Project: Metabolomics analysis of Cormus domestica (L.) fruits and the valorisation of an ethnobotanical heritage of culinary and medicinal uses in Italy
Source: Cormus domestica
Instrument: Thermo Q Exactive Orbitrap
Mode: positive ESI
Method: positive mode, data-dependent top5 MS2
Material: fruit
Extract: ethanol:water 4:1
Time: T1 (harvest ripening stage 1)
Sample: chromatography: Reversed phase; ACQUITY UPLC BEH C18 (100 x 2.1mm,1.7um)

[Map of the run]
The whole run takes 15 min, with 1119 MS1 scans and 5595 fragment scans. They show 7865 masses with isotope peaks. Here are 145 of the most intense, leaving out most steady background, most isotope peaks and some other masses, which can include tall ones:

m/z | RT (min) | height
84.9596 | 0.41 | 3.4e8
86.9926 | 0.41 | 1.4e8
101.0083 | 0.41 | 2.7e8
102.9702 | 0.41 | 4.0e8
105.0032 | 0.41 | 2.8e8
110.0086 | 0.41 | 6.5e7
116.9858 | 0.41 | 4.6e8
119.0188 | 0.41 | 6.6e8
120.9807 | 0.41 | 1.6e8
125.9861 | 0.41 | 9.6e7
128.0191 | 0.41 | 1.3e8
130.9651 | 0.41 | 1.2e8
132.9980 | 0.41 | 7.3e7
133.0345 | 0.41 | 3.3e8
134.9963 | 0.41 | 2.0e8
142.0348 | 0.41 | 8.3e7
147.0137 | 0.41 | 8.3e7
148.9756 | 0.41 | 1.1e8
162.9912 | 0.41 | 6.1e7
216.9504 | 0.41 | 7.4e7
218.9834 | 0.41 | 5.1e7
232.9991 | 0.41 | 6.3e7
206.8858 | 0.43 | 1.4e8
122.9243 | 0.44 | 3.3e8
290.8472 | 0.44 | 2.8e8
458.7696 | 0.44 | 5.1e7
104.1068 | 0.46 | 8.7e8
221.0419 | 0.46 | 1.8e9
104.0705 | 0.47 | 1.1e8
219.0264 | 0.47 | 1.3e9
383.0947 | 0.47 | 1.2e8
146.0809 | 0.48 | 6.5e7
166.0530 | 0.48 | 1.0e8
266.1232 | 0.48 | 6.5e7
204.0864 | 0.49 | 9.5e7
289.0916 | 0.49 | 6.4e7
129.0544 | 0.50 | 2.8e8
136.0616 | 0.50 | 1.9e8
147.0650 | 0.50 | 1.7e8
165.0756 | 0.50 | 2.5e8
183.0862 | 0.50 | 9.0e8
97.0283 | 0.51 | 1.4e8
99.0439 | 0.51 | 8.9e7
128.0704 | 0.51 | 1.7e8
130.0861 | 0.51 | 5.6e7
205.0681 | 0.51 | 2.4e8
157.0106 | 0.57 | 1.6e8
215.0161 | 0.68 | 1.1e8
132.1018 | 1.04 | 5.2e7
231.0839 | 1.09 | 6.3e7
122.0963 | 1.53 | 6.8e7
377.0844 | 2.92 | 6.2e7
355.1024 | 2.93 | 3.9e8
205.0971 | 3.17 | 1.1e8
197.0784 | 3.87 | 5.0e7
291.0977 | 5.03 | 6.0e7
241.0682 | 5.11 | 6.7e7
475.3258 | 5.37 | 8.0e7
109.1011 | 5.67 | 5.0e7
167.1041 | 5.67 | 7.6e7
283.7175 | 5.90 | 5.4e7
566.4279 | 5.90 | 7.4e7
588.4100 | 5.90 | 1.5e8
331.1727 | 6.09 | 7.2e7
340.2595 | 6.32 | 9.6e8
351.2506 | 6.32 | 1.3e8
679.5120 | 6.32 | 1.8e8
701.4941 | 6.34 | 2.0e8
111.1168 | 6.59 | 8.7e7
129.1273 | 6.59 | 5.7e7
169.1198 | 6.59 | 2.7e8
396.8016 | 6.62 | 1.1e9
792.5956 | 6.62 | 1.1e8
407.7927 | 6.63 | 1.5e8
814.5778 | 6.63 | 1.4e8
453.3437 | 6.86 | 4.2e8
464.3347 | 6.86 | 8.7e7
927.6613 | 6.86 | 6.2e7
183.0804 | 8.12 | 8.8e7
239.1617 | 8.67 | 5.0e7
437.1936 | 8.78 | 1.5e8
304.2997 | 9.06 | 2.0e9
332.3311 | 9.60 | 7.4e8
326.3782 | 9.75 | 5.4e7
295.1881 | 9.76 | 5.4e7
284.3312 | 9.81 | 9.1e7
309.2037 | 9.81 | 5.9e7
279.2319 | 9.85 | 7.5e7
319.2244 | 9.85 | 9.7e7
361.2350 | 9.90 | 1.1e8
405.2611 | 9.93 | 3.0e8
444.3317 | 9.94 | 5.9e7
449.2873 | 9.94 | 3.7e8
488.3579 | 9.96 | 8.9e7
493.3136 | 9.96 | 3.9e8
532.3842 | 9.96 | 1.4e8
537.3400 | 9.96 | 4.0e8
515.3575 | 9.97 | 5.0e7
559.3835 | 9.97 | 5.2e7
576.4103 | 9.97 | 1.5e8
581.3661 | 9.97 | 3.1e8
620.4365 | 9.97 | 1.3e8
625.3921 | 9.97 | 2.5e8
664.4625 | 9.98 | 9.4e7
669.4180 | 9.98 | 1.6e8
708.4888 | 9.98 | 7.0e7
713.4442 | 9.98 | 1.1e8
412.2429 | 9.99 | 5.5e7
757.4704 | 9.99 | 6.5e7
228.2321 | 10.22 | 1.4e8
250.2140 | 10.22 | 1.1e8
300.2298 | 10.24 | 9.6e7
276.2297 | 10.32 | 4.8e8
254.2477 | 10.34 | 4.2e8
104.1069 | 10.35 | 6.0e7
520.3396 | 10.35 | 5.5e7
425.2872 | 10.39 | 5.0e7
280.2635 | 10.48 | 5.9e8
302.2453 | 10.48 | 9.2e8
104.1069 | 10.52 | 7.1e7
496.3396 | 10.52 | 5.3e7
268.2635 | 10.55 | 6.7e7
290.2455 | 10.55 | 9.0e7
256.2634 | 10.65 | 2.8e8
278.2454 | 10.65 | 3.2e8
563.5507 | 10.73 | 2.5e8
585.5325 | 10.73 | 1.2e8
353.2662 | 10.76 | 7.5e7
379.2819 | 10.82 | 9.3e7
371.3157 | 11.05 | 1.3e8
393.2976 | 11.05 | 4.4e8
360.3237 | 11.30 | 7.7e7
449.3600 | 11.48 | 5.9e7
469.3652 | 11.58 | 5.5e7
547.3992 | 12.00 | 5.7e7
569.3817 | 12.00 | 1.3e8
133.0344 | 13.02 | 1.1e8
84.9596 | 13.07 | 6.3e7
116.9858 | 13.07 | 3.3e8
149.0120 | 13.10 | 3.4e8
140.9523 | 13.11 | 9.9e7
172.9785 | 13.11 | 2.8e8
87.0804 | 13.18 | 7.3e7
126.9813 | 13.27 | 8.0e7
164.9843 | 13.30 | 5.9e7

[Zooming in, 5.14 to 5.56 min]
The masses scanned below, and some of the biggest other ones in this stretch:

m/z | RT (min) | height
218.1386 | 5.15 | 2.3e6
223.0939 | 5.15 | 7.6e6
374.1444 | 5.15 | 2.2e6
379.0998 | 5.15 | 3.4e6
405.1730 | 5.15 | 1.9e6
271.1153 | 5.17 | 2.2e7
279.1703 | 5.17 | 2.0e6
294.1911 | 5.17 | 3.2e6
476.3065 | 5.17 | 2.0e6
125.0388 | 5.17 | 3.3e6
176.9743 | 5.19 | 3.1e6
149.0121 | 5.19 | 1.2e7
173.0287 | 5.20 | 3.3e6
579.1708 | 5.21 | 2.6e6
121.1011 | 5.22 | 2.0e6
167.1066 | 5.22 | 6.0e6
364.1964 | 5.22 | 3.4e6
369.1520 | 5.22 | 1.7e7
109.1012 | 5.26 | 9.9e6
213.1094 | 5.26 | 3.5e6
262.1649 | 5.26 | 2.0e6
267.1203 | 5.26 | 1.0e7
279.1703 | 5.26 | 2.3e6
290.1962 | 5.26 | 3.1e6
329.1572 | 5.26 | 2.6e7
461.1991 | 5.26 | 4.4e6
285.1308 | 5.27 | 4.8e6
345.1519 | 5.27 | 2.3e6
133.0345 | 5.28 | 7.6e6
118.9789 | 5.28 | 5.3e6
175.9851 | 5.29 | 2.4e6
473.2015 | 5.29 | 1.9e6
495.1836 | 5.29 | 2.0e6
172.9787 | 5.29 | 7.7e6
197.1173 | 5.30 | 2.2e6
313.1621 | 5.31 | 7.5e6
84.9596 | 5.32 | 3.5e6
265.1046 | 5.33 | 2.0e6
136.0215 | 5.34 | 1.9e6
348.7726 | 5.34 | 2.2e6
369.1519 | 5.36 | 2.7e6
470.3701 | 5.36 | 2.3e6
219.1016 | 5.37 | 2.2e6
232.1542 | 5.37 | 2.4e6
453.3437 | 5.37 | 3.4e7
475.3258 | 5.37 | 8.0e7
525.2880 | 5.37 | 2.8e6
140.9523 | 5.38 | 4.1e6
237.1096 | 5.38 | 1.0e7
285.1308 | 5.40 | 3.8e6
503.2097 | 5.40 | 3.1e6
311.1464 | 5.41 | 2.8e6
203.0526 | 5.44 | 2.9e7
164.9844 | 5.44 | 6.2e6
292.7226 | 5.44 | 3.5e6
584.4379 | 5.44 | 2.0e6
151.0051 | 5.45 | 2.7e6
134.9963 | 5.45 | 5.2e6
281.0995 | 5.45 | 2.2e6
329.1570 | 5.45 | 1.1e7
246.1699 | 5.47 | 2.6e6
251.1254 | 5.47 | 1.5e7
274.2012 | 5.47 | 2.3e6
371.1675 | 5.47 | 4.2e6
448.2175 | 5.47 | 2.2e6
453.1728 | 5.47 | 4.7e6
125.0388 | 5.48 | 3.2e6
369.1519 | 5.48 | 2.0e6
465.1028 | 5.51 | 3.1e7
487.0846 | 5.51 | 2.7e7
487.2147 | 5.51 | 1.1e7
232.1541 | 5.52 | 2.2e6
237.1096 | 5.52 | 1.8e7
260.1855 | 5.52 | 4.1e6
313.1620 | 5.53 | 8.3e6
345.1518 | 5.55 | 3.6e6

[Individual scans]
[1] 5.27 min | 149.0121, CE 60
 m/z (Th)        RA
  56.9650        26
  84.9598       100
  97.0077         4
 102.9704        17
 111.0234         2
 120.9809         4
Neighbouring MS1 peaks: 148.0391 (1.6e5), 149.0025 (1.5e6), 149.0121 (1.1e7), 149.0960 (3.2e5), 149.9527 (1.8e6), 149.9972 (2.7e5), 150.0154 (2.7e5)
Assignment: Probably not a sample metabolite as such: calcium adduct ion, CaC3H9O4+.

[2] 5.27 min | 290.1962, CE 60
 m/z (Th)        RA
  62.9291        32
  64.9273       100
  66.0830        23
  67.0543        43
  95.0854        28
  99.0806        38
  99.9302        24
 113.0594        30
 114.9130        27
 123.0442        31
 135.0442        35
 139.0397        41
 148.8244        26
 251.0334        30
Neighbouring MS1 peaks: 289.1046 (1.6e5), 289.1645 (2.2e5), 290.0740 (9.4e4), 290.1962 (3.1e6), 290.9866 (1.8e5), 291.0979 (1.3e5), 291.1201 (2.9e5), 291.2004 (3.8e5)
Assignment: Best ion formula, uncertain: C14H28NO5+. This spectrum alone may not be enough to confirm it. Some main peaks are unassigned, so the spectrum may be mixed.

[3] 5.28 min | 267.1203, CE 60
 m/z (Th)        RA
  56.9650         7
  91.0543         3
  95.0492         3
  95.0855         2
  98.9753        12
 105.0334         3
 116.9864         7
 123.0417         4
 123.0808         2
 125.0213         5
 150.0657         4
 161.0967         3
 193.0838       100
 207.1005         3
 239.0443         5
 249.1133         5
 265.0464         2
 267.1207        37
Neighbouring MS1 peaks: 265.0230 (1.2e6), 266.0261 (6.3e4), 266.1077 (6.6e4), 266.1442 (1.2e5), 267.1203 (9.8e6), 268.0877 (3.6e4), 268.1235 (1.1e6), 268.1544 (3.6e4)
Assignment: C12H20NaO5+; most likely C12H20O5 as [M+Na]+. No structure assigned.
Peaks:
  123.0417 = C5H8NaO2+ loss of C7H12O3
  125.0213 = C4H6NaO3+ loss of C8H14O2
  193.0838 = C9H14NaO3+ loss of C3H6O2
  267.1207 = C12H20NaO5+ (precursor)

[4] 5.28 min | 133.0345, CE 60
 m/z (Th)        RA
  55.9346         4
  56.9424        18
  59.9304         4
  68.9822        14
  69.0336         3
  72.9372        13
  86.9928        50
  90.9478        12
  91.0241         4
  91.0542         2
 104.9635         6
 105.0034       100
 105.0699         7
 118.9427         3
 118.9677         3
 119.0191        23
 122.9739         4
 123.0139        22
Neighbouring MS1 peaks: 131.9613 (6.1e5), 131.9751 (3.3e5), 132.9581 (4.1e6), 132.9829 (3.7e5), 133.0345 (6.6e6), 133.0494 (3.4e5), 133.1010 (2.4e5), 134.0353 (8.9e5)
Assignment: Probably not a sample metabolite as such: magnesium adduct ion, MgC3H9O4+.

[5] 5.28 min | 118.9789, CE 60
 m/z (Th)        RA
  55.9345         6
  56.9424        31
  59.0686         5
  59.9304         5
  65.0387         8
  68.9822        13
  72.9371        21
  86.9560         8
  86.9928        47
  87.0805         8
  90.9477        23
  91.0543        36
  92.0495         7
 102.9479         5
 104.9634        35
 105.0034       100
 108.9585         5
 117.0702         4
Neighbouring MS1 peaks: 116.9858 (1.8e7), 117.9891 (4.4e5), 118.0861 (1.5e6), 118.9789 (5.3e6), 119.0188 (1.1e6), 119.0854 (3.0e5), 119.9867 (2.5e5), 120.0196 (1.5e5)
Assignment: Precursor loses C2H4 to 90.9477, C2H6O to 72.9371.

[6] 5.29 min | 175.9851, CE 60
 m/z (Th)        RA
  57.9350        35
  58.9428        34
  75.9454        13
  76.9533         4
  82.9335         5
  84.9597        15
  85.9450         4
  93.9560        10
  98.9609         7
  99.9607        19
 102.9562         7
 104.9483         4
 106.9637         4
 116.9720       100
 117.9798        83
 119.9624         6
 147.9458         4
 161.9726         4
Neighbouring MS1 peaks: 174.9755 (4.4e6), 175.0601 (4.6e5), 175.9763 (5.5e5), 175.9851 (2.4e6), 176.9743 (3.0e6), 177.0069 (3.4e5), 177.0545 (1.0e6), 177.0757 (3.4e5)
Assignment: Reads as inorganic or metal-containing ion.

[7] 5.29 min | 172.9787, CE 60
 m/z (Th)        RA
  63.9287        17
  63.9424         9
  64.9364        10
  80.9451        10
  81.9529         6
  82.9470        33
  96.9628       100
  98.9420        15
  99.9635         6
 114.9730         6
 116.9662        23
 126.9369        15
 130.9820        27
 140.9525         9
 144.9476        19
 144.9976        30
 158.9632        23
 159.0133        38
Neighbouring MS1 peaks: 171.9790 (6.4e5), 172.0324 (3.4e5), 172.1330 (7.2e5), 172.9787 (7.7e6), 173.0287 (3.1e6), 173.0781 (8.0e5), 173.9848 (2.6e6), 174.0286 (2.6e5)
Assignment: Reads as inorganic or metal-containing ion.

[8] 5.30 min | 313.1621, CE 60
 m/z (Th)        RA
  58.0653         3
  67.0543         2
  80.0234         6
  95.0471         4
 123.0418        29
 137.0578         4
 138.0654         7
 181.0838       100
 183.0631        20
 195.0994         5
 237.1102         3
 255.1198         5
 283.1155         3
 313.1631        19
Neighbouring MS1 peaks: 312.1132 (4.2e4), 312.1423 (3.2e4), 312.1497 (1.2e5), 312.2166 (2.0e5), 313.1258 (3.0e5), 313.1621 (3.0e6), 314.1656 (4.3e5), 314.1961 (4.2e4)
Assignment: C14H26NaO6+; most likely C14H26O6 as [M+Na]+. No structure assigned.
Peaks:
  95.0471 = C4H8NaO+
  123.0418 = C5H8NaO2+ loss of C9H18O4
  181.0838 = C8H14NaO3+ loss of C6H12O3
  183.0631 = C7H12NaO4+ loss of C7H14O2
  195.0994 = C9H16NaO3+ loss of C5H10O3
  255.1198 = C11H20NaO5+ loss of C3H6O
  313.1631 = C14H26NaO6+ (precursor)

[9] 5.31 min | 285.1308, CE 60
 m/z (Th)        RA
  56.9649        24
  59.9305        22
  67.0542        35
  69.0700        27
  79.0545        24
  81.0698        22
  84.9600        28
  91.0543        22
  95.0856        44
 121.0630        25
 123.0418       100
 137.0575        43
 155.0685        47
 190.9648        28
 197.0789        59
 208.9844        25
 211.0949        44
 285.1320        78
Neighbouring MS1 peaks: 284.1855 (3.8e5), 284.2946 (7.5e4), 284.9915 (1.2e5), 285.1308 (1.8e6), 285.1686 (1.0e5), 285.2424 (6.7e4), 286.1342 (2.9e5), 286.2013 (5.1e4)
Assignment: Best ion formula, uncertain: C12H22NaO6+.
Peaks:
  67.0542 = C5H7+
  69.0700 = C5H9+
  79.0545 = C6H7+
  81.0698 = C6H9+
  91.0543 = C7H7+
  95.0856 = C7H11+ loss of C5H11NaO6
  121.0630 = C6H10NaO+ loss of C6H12O5
  123.0418 = C5H8NaO2+ loss of C7H14O4
  137.0575 = C6H10NaO2+ loss of C6H12O4
  155.0685 = C6H12NaO3+ loss of C6H10O3
  197.0789 = C8H14NaO4+ loss of C4H8O2
  211.0949 = C9H16NaO4+ loss of C3H6O2
  285.1320 = C12H22NaO6+ (precursor)

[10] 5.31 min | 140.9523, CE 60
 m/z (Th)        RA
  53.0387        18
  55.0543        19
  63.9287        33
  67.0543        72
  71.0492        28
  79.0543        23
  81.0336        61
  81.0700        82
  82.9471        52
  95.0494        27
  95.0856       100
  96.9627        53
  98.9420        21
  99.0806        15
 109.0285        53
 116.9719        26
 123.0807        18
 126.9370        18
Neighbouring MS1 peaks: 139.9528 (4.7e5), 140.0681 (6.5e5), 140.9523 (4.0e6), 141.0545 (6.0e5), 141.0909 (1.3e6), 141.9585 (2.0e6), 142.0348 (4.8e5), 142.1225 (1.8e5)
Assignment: Precursor loses C2H2O to 98.9420, CO2 to 96.9627.

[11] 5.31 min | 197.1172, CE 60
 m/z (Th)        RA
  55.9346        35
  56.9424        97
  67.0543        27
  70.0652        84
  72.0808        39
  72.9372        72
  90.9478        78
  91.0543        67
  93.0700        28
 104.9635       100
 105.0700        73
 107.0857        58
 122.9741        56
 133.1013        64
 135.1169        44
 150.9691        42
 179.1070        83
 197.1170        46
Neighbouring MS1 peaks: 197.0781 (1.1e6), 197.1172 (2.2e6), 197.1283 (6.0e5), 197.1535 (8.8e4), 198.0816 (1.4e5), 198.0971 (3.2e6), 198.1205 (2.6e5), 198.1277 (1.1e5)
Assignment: Precursor loses H2O to 179.1070, CH2O2 + H2O to 133.1013. Fragments with one fitting formula: 135.1169 C10H15+, 133.1013 C10H13+, 107.0857 C8H11+, 105.0700 C8H9+, 93.0700 C7H9+, 91.0543 C7H7+, 72.0808 C4H10N+, 67.0543 C5H7+. Possible markers: 91.0543 (benzyl or tropylium).

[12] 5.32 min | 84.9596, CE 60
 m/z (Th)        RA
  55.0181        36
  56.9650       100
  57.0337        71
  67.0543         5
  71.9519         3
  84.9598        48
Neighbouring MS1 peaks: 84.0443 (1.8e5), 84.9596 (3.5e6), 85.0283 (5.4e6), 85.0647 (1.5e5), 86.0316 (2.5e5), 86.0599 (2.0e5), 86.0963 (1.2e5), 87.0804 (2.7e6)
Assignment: Reads as inorganic or metal-containing ion. The spectrum may be mixed.

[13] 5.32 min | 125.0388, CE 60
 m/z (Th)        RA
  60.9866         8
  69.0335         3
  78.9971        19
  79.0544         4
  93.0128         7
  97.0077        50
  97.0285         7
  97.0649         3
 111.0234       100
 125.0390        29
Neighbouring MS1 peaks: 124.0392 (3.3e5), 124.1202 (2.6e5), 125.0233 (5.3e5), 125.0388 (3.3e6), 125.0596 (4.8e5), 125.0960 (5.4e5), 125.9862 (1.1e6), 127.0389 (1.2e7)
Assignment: Probably not a sample metabolite as such: aluminium adduct ion, AlC2H10O4+.

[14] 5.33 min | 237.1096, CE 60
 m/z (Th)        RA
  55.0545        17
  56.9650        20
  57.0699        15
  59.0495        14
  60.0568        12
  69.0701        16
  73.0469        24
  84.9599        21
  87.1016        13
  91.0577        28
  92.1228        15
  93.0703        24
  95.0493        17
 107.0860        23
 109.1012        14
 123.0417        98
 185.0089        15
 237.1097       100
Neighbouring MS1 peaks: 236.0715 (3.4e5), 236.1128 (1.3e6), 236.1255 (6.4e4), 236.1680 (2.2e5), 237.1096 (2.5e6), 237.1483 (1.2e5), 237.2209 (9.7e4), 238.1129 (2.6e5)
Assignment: C11H18NaO4+; most likely C11H18O4 as [M+Na]+. No structure assigned. A better scan would help confirm this.
Peaks:
  55.0545 = C4H7+ loss of C7H11NaO4
  57.0699 = C4H9+ loss of C7H9NaO4
  59.0495 = C3H7O+ loss of C8H11NaO3
  69.0701 = C5H9+ loss of C6H9NaO4
  93.0703 = C7H9+ loss of C4H9NaO4
  95.0493 = C6H7O+ loss of C5H11NaO3
  107.0860 = C8H11+ loss of C3H7NaO4
  109.1012 = C8H13+ loss of C3H5NaO4
  123.0417 = C5H8NaO2+ loss of C6H10O2
  237.1097 = C11H18NaO4+ (precursor)

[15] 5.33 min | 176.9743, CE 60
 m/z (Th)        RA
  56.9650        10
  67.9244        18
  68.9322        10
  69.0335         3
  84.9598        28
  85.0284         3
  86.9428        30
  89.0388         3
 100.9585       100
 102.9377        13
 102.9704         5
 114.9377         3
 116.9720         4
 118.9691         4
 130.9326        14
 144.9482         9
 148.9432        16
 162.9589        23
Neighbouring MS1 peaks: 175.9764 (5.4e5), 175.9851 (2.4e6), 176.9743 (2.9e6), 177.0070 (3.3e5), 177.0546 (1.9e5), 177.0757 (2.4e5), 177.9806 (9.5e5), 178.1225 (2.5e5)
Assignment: Reads as inorganic or metal-containing ion.

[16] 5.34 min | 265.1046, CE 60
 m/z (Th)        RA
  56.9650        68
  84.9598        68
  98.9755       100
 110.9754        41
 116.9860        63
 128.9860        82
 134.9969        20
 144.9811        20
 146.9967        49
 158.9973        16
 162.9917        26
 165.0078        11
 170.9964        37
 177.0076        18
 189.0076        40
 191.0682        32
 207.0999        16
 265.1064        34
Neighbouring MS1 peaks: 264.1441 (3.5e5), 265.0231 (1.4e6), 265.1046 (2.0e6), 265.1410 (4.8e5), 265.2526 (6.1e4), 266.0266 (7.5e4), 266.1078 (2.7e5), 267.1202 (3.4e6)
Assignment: Composition C12H18NaO5+; not identified further. This ion alone may not settle the call. Some main peaks are unassigned, so the spectrum may be mixed. The spectrum may be mixed.

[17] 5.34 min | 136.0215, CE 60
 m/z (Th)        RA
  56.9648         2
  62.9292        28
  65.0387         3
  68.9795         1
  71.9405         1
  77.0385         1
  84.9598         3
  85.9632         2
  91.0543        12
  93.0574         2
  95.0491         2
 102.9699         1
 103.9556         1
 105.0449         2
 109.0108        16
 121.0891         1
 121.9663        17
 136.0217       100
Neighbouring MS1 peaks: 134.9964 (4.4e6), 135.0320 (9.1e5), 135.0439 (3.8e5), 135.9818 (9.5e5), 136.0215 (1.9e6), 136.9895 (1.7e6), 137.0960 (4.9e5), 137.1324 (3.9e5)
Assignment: Best ion formula, uncertain: C7H6NS+.

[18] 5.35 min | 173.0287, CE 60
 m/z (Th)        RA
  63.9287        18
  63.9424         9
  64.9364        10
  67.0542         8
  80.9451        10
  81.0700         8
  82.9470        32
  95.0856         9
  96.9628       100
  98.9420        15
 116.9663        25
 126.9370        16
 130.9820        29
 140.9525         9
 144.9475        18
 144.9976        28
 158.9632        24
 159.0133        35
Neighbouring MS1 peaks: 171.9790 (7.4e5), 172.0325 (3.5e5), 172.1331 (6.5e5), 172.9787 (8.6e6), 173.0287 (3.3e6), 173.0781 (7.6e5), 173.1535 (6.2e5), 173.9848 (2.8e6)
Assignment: Reads as inorganic or metal-containing ion. The spectrum may be mixed.

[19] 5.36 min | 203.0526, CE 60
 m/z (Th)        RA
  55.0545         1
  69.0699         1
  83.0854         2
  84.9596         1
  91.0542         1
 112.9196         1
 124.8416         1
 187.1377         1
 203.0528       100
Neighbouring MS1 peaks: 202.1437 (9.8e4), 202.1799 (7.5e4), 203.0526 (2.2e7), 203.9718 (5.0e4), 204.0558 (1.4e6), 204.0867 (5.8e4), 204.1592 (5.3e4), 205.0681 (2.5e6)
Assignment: Composition C6H12NaO6+; not identified further. A better scan would help confirm this.

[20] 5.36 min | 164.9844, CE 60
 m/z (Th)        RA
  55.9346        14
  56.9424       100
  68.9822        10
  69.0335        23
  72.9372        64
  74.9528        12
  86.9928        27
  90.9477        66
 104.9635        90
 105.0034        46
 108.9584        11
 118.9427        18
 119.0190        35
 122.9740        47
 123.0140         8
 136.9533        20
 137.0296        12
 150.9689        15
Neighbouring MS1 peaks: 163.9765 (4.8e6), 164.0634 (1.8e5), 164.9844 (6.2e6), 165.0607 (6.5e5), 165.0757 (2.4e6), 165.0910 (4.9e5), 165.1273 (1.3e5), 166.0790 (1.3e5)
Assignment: Reads as inorganic or metal-containing ion.

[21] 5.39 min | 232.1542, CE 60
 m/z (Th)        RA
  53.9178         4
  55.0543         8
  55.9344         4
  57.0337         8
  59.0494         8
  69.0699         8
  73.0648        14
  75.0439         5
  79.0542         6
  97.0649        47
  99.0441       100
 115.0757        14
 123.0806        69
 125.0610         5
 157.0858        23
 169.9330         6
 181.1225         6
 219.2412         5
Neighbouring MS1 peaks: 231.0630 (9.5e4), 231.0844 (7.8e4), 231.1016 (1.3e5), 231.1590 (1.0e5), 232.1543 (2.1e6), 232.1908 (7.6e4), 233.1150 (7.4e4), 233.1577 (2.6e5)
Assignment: Elutes with scan 14, and together they fit one molecule, C11H18O4, as [M+Na]+ there and [M+NH4]+ here. The ion is then C11H22NO4+.
Peaks:
  55.0543 = C4H7+ loss of C7H15NO4
  57.0337 = C3H5O+ loss of C8H17NO3
  59.0494 = C3H7O+ loss of C8H15NO3
  69.0699 = C5H9+ loss of C6H13NO4
  73.0648 = C4H9O+ loss of C7H13NO3
  75.0439 = C3H7O2+ loss of C8H15NO2
  79.0542 = C6H7+
  97.0649 = C6H9O+ loss of C5H13NO3
  99.0441 = C5H7O2+ loss of C6H15NO2
  115.0757 = C6H11O2+ loss of C5H11NO2
  123.0806 = C8H11O+
  157.0858 = C8H13O3+ loss of C3H9NO

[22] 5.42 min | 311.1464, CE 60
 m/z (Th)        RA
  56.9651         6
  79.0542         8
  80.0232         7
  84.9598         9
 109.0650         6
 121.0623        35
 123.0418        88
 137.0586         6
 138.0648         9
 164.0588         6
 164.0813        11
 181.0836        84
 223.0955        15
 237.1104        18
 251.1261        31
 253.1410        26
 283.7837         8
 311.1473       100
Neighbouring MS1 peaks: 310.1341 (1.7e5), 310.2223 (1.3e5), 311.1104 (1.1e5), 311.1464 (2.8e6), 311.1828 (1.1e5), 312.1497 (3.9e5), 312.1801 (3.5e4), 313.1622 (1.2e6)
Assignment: Best ion formula, uncertain: C14H24NaO6+. This ion alone may not settle the call.
Peaks:
  79.0542 = C6H7+
  109.0650 = C7H9O+
  121.0623 = C6H10NaO+ loss of C8H14O5
  123.0418 = C5H8NaO2+ loss of C9H16O4
  181.0836 = C8H14NaO3+ loss of C6H10O3
  237.1104 = C11H18NaO4+ loss of C3H6O2
  251.1261 = C12H20NaO4+ loss of C2H4O2
  253.1410 = C12H22NaO4+ loss of C2H2O2
  311.1473 = C14H24NaO6+ (precursor)

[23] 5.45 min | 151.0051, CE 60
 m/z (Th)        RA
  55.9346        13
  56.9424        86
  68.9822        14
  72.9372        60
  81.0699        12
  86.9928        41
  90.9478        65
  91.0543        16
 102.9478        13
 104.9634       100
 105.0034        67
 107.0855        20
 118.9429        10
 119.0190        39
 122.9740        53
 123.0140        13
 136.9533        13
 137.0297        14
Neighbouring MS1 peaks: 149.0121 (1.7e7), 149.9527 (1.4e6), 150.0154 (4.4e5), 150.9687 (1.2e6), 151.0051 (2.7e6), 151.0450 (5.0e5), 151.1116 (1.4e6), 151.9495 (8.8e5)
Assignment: Reads as inorganic or metal-containing ion. The spectrum may be mixed.

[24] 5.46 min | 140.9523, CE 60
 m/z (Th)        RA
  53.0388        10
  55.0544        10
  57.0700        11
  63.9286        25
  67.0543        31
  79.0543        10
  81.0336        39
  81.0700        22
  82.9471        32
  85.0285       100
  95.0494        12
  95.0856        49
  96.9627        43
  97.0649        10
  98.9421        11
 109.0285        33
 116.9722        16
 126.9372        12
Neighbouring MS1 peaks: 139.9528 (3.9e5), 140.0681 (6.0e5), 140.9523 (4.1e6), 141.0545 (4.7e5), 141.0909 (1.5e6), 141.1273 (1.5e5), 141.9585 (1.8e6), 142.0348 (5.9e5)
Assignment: Precursor loses C2H2O to 98.9421, CO2 to 96.9627.

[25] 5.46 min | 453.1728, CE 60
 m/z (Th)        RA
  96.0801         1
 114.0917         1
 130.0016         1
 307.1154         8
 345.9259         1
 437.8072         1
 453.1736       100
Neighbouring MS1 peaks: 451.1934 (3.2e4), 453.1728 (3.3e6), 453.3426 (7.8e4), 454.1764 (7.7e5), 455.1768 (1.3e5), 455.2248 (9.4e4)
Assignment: Best ion formula, uncertain: C20H30NaO10+. A better scan would help confirm this.
Peaks:
  307.1154 = C14H20NaO6+ loss of C6H10O4
  453.1736 = C20H30NaO10+ (precursor)

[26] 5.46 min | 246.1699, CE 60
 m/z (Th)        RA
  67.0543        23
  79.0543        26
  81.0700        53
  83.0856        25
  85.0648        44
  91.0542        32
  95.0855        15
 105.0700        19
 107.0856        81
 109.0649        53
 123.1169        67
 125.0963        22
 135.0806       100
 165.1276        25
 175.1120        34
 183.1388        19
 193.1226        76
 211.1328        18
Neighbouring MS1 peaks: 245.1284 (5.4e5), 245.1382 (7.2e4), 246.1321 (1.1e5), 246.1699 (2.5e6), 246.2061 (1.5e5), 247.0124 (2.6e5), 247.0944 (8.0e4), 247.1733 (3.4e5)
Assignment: Composition C12H24NO4+; not identified further.
Peaks:
  67.0543 = C5H7+ loss of C7H17NO4
  79.0543 = C6H7+
  81.0700 = C6H9+ loss of C6H15NO4
  83.0856 = C6H11+ loss of C6H13NO4
  85.0648 = C5H9O+ loss of C7H15NO3
  91.0542 = C7H7+
  95.0855 = C7H11+ loss of C5H13NO4
  105.0700 = C8H9+
  107.0856 = C8H11+
  109.0649 = C7H9O+
  123.1169 = C9H15+ loss of C3H9NO4
  125.0963 = C8H13O+ loss of C4H11NO3
  135.0806 = C9H11O+
  165.1276 = C11H17O+
  175.1120 = C12H15O+
  183.1388 = C11H19O2+ loss of CH5NO2
  193.1226 = C12H17O2+ loss of 2 H2O + NH3
  211.1328 = C12H19O3+ loss of H2O + NH3

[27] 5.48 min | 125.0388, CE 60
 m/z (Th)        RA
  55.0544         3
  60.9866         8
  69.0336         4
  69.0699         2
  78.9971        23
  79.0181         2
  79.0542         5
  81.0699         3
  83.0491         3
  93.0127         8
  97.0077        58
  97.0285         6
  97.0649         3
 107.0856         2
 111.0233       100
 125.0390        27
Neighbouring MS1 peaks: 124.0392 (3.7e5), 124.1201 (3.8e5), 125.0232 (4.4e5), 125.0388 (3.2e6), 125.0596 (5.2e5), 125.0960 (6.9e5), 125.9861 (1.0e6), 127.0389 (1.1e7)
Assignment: Probably not a sample metabolite as such: aluminium adduct ion, AlC2H10O4+.

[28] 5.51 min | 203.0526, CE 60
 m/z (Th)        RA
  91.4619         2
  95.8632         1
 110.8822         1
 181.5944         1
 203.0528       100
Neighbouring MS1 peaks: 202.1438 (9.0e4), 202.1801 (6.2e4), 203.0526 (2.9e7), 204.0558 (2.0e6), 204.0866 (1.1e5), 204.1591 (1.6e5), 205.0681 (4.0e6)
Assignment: Composition C6H12NaO6+; not identified further. A better scan would help confirm this.

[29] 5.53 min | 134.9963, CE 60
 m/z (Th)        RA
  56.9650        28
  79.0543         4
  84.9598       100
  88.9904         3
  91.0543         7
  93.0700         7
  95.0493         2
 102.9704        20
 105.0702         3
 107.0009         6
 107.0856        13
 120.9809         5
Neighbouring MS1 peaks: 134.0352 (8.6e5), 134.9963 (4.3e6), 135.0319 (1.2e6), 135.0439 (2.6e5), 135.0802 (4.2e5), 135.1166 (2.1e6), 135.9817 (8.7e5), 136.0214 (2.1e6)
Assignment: Probably not a sample metabolite as such: calcium adduct ion, CaC2H7O4+. The spectrum may be mixed.

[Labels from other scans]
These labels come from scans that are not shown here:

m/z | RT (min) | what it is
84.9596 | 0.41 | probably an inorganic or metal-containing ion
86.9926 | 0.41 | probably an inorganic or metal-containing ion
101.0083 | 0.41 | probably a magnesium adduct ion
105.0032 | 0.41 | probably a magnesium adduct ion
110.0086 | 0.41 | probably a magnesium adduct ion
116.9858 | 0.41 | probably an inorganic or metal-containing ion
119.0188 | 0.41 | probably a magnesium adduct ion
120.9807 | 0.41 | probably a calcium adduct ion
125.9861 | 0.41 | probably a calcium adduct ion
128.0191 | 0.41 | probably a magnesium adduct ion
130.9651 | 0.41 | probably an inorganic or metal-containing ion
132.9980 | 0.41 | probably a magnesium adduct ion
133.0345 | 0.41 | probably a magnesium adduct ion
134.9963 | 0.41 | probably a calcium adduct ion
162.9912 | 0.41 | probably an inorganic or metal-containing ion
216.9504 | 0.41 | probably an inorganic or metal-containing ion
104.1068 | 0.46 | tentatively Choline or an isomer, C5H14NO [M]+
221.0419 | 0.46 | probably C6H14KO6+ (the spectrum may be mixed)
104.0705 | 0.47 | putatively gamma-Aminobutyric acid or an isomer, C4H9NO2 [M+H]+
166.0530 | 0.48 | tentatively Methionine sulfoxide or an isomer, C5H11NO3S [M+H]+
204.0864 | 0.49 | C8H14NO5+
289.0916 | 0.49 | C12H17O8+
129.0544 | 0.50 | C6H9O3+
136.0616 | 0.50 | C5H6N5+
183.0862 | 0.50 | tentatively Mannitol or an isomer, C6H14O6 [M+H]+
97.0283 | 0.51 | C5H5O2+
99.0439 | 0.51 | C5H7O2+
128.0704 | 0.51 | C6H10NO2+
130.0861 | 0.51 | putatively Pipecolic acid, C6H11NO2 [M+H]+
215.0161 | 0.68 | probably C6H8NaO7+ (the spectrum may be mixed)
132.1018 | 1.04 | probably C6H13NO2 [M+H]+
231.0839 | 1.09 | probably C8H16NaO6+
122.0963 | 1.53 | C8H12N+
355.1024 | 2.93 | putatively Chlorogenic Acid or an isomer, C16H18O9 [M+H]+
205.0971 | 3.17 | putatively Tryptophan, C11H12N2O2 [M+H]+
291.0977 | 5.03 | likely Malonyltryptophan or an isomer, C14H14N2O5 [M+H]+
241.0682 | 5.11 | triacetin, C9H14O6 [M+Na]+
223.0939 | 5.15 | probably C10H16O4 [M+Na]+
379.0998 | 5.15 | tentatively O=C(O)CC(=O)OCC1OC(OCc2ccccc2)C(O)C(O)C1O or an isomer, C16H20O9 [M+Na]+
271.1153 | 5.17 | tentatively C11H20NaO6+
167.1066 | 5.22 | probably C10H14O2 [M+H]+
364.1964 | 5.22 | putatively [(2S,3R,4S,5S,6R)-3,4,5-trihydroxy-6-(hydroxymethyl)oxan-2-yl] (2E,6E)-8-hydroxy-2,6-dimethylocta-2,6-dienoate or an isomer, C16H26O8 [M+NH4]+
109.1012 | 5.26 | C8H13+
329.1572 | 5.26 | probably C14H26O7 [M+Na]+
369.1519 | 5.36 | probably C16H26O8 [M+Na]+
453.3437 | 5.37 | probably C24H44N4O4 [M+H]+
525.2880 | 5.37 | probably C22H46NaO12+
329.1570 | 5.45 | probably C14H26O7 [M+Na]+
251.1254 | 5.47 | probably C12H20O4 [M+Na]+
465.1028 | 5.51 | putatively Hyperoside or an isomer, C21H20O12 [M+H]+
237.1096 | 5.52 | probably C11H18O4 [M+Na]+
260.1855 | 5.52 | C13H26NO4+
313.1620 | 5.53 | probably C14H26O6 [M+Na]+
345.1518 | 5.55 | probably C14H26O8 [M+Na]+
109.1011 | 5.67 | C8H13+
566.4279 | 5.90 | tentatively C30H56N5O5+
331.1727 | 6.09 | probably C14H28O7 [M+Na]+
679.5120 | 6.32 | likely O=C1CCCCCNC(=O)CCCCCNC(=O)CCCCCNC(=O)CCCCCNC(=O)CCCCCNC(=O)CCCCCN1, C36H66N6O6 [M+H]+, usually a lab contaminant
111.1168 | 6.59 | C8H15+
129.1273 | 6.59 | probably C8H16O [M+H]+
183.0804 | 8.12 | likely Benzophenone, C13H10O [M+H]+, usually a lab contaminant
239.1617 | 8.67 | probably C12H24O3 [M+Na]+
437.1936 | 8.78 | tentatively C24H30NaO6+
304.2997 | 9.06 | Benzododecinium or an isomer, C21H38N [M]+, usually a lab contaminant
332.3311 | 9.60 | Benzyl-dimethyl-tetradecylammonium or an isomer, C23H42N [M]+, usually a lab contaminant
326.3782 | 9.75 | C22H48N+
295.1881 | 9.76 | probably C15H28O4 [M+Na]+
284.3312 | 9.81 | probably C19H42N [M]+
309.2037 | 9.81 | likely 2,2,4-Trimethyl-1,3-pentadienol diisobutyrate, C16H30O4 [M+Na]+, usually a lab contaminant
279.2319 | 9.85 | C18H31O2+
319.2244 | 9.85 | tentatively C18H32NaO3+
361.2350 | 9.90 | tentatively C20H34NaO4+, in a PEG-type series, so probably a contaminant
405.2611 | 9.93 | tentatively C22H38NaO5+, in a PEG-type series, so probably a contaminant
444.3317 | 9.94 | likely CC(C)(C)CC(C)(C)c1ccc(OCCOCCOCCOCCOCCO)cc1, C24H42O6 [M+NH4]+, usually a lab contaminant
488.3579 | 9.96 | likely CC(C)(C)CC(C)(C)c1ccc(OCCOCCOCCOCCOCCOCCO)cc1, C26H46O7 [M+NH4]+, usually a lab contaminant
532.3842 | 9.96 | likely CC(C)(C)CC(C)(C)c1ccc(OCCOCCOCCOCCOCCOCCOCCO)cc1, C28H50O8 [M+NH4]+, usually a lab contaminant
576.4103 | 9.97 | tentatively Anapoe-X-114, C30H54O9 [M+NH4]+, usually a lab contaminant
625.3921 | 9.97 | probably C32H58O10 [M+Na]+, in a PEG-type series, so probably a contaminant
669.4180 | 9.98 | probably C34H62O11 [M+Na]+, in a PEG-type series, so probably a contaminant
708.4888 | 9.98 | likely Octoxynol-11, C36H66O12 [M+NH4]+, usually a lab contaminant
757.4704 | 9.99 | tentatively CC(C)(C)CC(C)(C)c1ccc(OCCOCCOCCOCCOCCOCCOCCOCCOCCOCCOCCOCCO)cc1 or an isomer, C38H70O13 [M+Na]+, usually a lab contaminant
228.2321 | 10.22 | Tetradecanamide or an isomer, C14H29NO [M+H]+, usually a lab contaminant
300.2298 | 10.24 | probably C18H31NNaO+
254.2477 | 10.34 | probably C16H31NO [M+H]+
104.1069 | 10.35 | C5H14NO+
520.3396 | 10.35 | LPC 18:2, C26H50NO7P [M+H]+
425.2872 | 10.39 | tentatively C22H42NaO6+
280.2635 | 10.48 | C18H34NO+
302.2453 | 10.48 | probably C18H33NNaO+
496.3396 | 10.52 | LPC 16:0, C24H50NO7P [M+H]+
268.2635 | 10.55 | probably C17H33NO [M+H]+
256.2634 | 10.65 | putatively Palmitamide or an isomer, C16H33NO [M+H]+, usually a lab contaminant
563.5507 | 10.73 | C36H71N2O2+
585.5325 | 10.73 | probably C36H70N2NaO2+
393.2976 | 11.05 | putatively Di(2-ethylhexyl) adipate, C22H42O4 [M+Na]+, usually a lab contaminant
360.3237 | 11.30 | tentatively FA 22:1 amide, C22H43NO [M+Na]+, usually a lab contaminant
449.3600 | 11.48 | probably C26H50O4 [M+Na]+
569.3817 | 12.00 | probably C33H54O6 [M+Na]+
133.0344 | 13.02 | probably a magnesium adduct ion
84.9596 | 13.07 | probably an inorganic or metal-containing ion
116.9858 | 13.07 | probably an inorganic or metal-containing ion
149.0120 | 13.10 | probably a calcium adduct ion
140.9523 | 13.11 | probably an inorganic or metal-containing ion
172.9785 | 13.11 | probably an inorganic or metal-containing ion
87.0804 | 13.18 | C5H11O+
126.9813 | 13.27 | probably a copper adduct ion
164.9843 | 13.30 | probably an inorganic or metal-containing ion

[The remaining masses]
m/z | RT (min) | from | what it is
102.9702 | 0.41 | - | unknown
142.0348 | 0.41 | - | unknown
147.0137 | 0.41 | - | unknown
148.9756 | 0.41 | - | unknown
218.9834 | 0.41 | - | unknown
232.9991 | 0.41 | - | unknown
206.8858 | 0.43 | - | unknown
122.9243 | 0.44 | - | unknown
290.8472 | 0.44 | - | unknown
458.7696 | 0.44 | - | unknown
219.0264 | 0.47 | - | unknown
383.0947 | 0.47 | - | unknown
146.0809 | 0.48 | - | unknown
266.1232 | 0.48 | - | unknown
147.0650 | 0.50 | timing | probably [M+H-2H2O]+ of the molecule that gives 183.0862 (tentatively Mannitol or an isomer)
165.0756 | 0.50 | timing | probably [M+H-H2O]+ of the molecule that gives 183.0862 (tentatively Mannitol or an isomer)
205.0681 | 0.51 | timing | probably [M+Na]+ of the molecule that gives 183.0862 (tentatively Mannitol or an isomer)
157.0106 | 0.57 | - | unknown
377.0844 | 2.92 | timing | probably [M+Na]+ of the molecule that gives 355.1024 (putatively Chlorogenic Acid or an isomer)
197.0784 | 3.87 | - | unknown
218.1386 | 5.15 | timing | probably [M+NH4]+ of the molecule that gives 223.0939 (C10H16O4)
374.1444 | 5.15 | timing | probably [M+NH4]+ of the molecule that gives 379.0998 (tentatively O=C(O)CC(=O)OCC1OC(OCc2ccccc2)C(O)C(O)C1O or an isomer)
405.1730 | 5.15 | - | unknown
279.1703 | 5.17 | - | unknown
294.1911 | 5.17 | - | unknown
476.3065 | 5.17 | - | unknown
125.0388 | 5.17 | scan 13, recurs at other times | probably an aluminium adduct ion (perhaps background, or a peak's tail)
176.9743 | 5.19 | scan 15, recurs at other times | probably an inorganic or metal-containing ion (perhaps background, or a peak's tail)
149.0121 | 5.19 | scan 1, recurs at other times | probably a calcium adduct ion (perhaps background, or a peak's tail)
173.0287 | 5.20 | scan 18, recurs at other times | probably an inorganic or metal-containing ion (perhaps background, or a peak's tail)
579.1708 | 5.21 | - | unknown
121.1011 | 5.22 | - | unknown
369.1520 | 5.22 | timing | probably [M+Na]+ of the molecule that gives 364.1964 (C16H26O8)
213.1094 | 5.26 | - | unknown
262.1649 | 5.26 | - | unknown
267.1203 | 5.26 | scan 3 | probably C12H20O5 [M+Na]+
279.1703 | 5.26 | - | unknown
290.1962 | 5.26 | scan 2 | tentatively C14H28NO5+ (the spectrum may be mixed)
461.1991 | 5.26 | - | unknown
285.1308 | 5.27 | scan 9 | tentatively C12H22NaO6+
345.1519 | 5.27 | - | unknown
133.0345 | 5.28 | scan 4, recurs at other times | probably a magnesium adduct ion (perhaps background, or a peak's tail)
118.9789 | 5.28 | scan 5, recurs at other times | unknown (perhaps background, or a peak's tail)
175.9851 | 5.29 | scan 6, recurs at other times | probably an inorganic or metal-containing ion (perhaps background, or a peak's tail)
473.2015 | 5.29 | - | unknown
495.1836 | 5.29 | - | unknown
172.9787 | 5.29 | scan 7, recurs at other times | probably an inorganic or metal-containing ion (perhaps background, or a peak's tail)
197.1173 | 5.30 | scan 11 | unknown
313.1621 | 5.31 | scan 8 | probably C14H26O6 [M+Na]+
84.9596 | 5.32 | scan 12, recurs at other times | probably an inorganic or metal-containing ion (perhaps background, or a peak's tail)
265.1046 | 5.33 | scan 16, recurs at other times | probably C12H18NaO5+ (the spectrum may be mixed) (perhaps background, or a peak's tail)
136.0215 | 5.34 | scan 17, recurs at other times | tentatively C7H6NS+ (perhaps background, or a peak's tail)
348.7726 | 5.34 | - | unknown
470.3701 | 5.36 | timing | probably [M+NH4]+ of the molecule that gives 453.3437 (C24H44N4O4)
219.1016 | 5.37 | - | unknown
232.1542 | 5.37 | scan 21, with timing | probably [M+NH4]+ of the molecule that gives 237.1096 (C11H18O4)
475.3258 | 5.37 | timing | probably [M+Na]+ of the molecule that gives 453.3437 (C24H44N4O4)
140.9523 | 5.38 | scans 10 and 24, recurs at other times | unknown (perhaps background, or a peak's tail)
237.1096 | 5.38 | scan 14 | probably C11H18O4 [M+Na]+
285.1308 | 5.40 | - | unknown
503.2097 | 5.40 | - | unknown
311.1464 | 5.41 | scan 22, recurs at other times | tentatively C14H24NaO6+ (perhaps background, or a peak's tail)
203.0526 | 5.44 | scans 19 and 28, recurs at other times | probably C6H12NaO6+ (perhaps background, or a peak's tail)
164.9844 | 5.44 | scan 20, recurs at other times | probably an inorganic or metal-containing ion (perhaps background, or a peak's tail)
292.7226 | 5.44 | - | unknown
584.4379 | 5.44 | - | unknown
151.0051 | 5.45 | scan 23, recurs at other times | probably an inorganic or metal-containing ion (perhaps background, or a peak's tail)
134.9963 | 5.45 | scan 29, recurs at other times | probably a calcium adduct ion (perhaps background, or a peak's tail)
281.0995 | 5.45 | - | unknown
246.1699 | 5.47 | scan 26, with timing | probably [M+NH4]+ of the molecule that gives 251.1254 (C12H20O4)
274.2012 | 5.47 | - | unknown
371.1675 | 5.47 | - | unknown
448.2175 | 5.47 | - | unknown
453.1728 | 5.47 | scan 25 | tentatively C20H30NaO10+
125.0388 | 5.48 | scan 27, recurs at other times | probably an aluminium adduct ion (perhaps background, or a peak's tail)
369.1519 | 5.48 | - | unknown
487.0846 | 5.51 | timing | probably [M+Na]+ of the molecule that gives 465.1028 (putatively Hyperoside or an isomer)
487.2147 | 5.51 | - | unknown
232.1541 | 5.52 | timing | probably [M+NH4]+ of the molecule that gives 237.1096 (C11H18O4)
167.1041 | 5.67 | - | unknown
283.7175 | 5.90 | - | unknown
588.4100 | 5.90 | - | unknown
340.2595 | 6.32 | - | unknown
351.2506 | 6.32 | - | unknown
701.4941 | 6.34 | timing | probably [M+Na]+ of the molecule that gives 679.5120 (C36H66N6O6), usually a lab contaminant
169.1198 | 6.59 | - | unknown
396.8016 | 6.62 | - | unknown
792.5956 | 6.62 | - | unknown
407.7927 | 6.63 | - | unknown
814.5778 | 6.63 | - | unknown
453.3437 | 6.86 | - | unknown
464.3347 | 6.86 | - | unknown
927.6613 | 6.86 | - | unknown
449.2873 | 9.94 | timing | probably [M+Na]+ of the molecule that gives 444.3317 (likely CC(C)(C)CC(C)(C)c1ccc(OCCOCCOCCOCCOCCO)cc1), usually a lab contaminant
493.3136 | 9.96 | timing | probably [M+Na]+ of the molecule that gives 488.3579 (C26H46O7), usually a lab contaminant
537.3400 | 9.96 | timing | probably [M+Na]+ of the molecule that gives 532.3842 (C28H50O8), usually a lab contaminant
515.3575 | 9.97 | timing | probably [M+H]+ of the molecule that gives 532.3842 (C28H50O8), usually a lab contaminant
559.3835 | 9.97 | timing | probably [M+H]+ of the molecule that gives 576.4103 (tentatively Anapoe-X-114), usually a lab contaminant
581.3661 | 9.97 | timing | probably [M+Na]+ of the molecule that gives 576.4103 (tentatively Anapoe-X-114), usually a lab contaminant
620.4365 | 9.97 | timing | probably [M+NH4]+ of the molecule that gives 625.3921 (C32H58O10), in a PEG-type series, so probably a contaminant
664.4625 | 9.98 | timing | probably [M+NH4]+ of the molecule that gives 669.4180 (C34H62O11), in a PEG-type series, so probably a contaminant
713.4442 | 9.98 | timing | probably [M+Na]+ of the molecule that gives 708.4888 (likely Octoxynol-11), usually a lab contaminant
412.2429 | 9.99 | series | likely an ethoxylated polymer, in a series with steps of C2H4O
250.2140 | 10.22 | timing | probably [M+Na]+ of the molecule that gives 228.2321 (Tetradecanamide or an isomer), usually a lab contaminant
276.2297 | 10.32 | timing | probably [M+Na]+ of the molecule that gives 254.2477 (C16H31NO)
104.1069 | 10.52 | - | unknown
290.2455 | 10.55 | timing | probably [M+Na]+ of the molecule that gives 268.2635 (C17H33NO)
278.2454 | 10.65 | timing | probably [M+Na]+ of the molecule that gives 256.2634 (putatively Palmitamide or an isomer), usually a lab contaminant
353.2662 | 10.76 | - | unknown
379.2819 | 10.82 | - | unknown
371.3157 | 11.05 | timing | probably [M+H]+ of the molecule that gives 393.2976 (putatively Di(2-ethylhexyl) adipate), usually a lab contaminant
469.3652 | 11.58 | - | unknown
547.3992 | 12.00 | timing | probably [M+H]+ of the molecule that gives 569.3817 (C33H54O6)

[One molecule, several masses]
- At 0.50 min, 4 masses probably come from one molecule, tentatively Mannitol or an isomer (C6H14O6): 183.0862 [M+H]+, 205.0681 [M+Na]+, 165.0756 [M+H-H2O]+ and 147.0650 [M+H-2H2O]+.
- At 2.93 min, 2 masses probably come from one molecule, putatively Chlorogenic Acid or an isomer (C16H18O9): 355.1024 [M+H]+ and 377.0844 [M+Na]+.
- At 5.15 min, 2 masses probably come from one molecule, tentatively O=C(O)CC(=O)OCC1OC(OCc2ccccc2)C(O)C(O)C1O or an isomer (C16H20O9): 379.0998 [M+Na]+ and 374.1444 [M+NH4]+.
- At 5.15 min, 2 masses probably come from one molecule, C10H16O4: 223.0939 [M+Na]+ and 218.1386 [M+NH4]+.
- At 5.22 min, 2 masses probably come from one molecule, putatively [(2S,3R,4S,5S,6R)-3,4,5-trihydroxy-6-(hydroxymethyl)oxan-2-yl] (2E,6E)-8-hydroxy-2,6-dimethylocta-2,6-dienoate or an isomer (C16H26O8): 364.1964 [M+NH4]+ and 369.1520 [M+Na]+.
- At 5.37 min, 3 masses probably come from one molecule, C24H44N4O4: 453.3437 [M+H]+, 475.3258 [M+Na]+ and 470.3701 [M+NH4]+.
- At 5.38 min, 2 masses probably come from one molecule, C11H18O4: 237.1096 [M+Na]+ and 232.1542 [M+NH4]+.
- At 5.47 min, 2 masses probably come from one molecule, C12H20O4: 251.1254 [M+Na]+ and 246.1699 [M+NH4]+.
- At 5.51 min, 2 masses probably come from one molecule, putatively Hyperoside or an isomer (C21H20O12): 465.1028 [M+H]+ and 487.0846 [M+Na]+.
- At 5.52 min, 2 masses probably come from one molecule, C11H18O4: 237.1096 [M+Na]+ and 232.1541 [M+NH4]+.
- At 6.32 min, 2 masses probably come from one molecule, likely O=C1CCCCCNC(=O)CCCCCNC(=O)CCCCCNC(=O)CCCCCNC(=O)CCCCCNC(=O)CCCCCN1 (C36H66N6O6), usually a lab contaminant: 679.5120 [M+H]+ and 701.4941 [M+Na]+.
- At 9.94 min, 2 masses probably come from one molecule, likely CC(C)(C)CC(C)(C)c1ccc(OCCOCCOCCOCCOCCO)cc1 (C24H42O6), usually a lab contaminant: 444.3317 [M+NH4]+ and 449.2873 [M+Na]+.
- At 9.96 min, 3 masses probably come from one molecule, likely CC(C)(C)CC(C)(C)c1ccc(OCCOCCOCCOCCOCCOCCOCCO)cc1 (C28H50O8), usually a lab contaminant: 532.3842 [M+NH4]+, 515.3575 [M+H]+ and 537.3400 [M+Na]+.
- At 9.96 min, 2 masses probably come from one molecule, likely CC(C)(C)CC(C)(C)c1ccc(OCCOCCOCCOCCOCCOCCO)cc1 (C26H46O7), usually a lab contaminant: 488.3579 [M+NH4]+ and 493.3136 [M+Na]+.
- At 9.97 min, 3 masses probably come from one molecule, tentatively Anapoe-X-114 (C30H54O9), usually a lab contaminant: 576.4103 [M+NH4]+, 559.3835 [M+H]+ and 581.3661 [M+Na]+.
- At 9.97 min, 2 masses probably come from one molecule, C32H58O10, in a PEG-type series, so probably a contaminant: 625.3921 [M+Na]+ and 620.4365 [M+NH4]+.
- At 9.98 min, 2 masses probably come from one molecule, likely Octoxynol-11 (C36H66O12), usually a lab contaminant: 708.4888 [M+NH4]+ and 713.4442 [M+Na]+.
- At 9.98 min, 2 masses probably come from one molecule, C34H62O11, in a PEG-type series, so probably a contaminant: 669.4180 [M+Na]+ and 664.4625 [M+NH4]+.
- At 10.22 min, 2 masses probably come from one molecule, Tetradecanamide or an isomer (C14H29NO), usually a lab contaminant: 228.2321 [M+H]+ and 250.2140 [M+Na]+.
- At 10.34 min, 2 masses probably come from one molecule, C16H31NO: 254.2477 [M+H]+ and 276.2297 [M+Na]+.
- At 10.55 min, 2 masses probably come from one molecule, C17H33NO: 268.2635 [M+H]+ and 290.2455 [M+Na]+.
- At 10.65 min, 2 masses probably come from one molecule, putatively Palmitamide or an isomer (C16H33NO), usually a lab contaminant: 256.2634 [M+H]+ and 278.2454 [M+Na]+.
- At 11.05 min, 2 masses probably come from one molecule, putatively Di(2-ethylhexyl) adipate (C22H42O4), usually a lab contaminant: 393.2976 [M+Na]+ and 371.3157 [M+H]+.
- At 12.00 min, 2 masses probably come from one molecule, C33H54O6: 569.3817 [M+Na]+ and 547.3992 [M+H]+.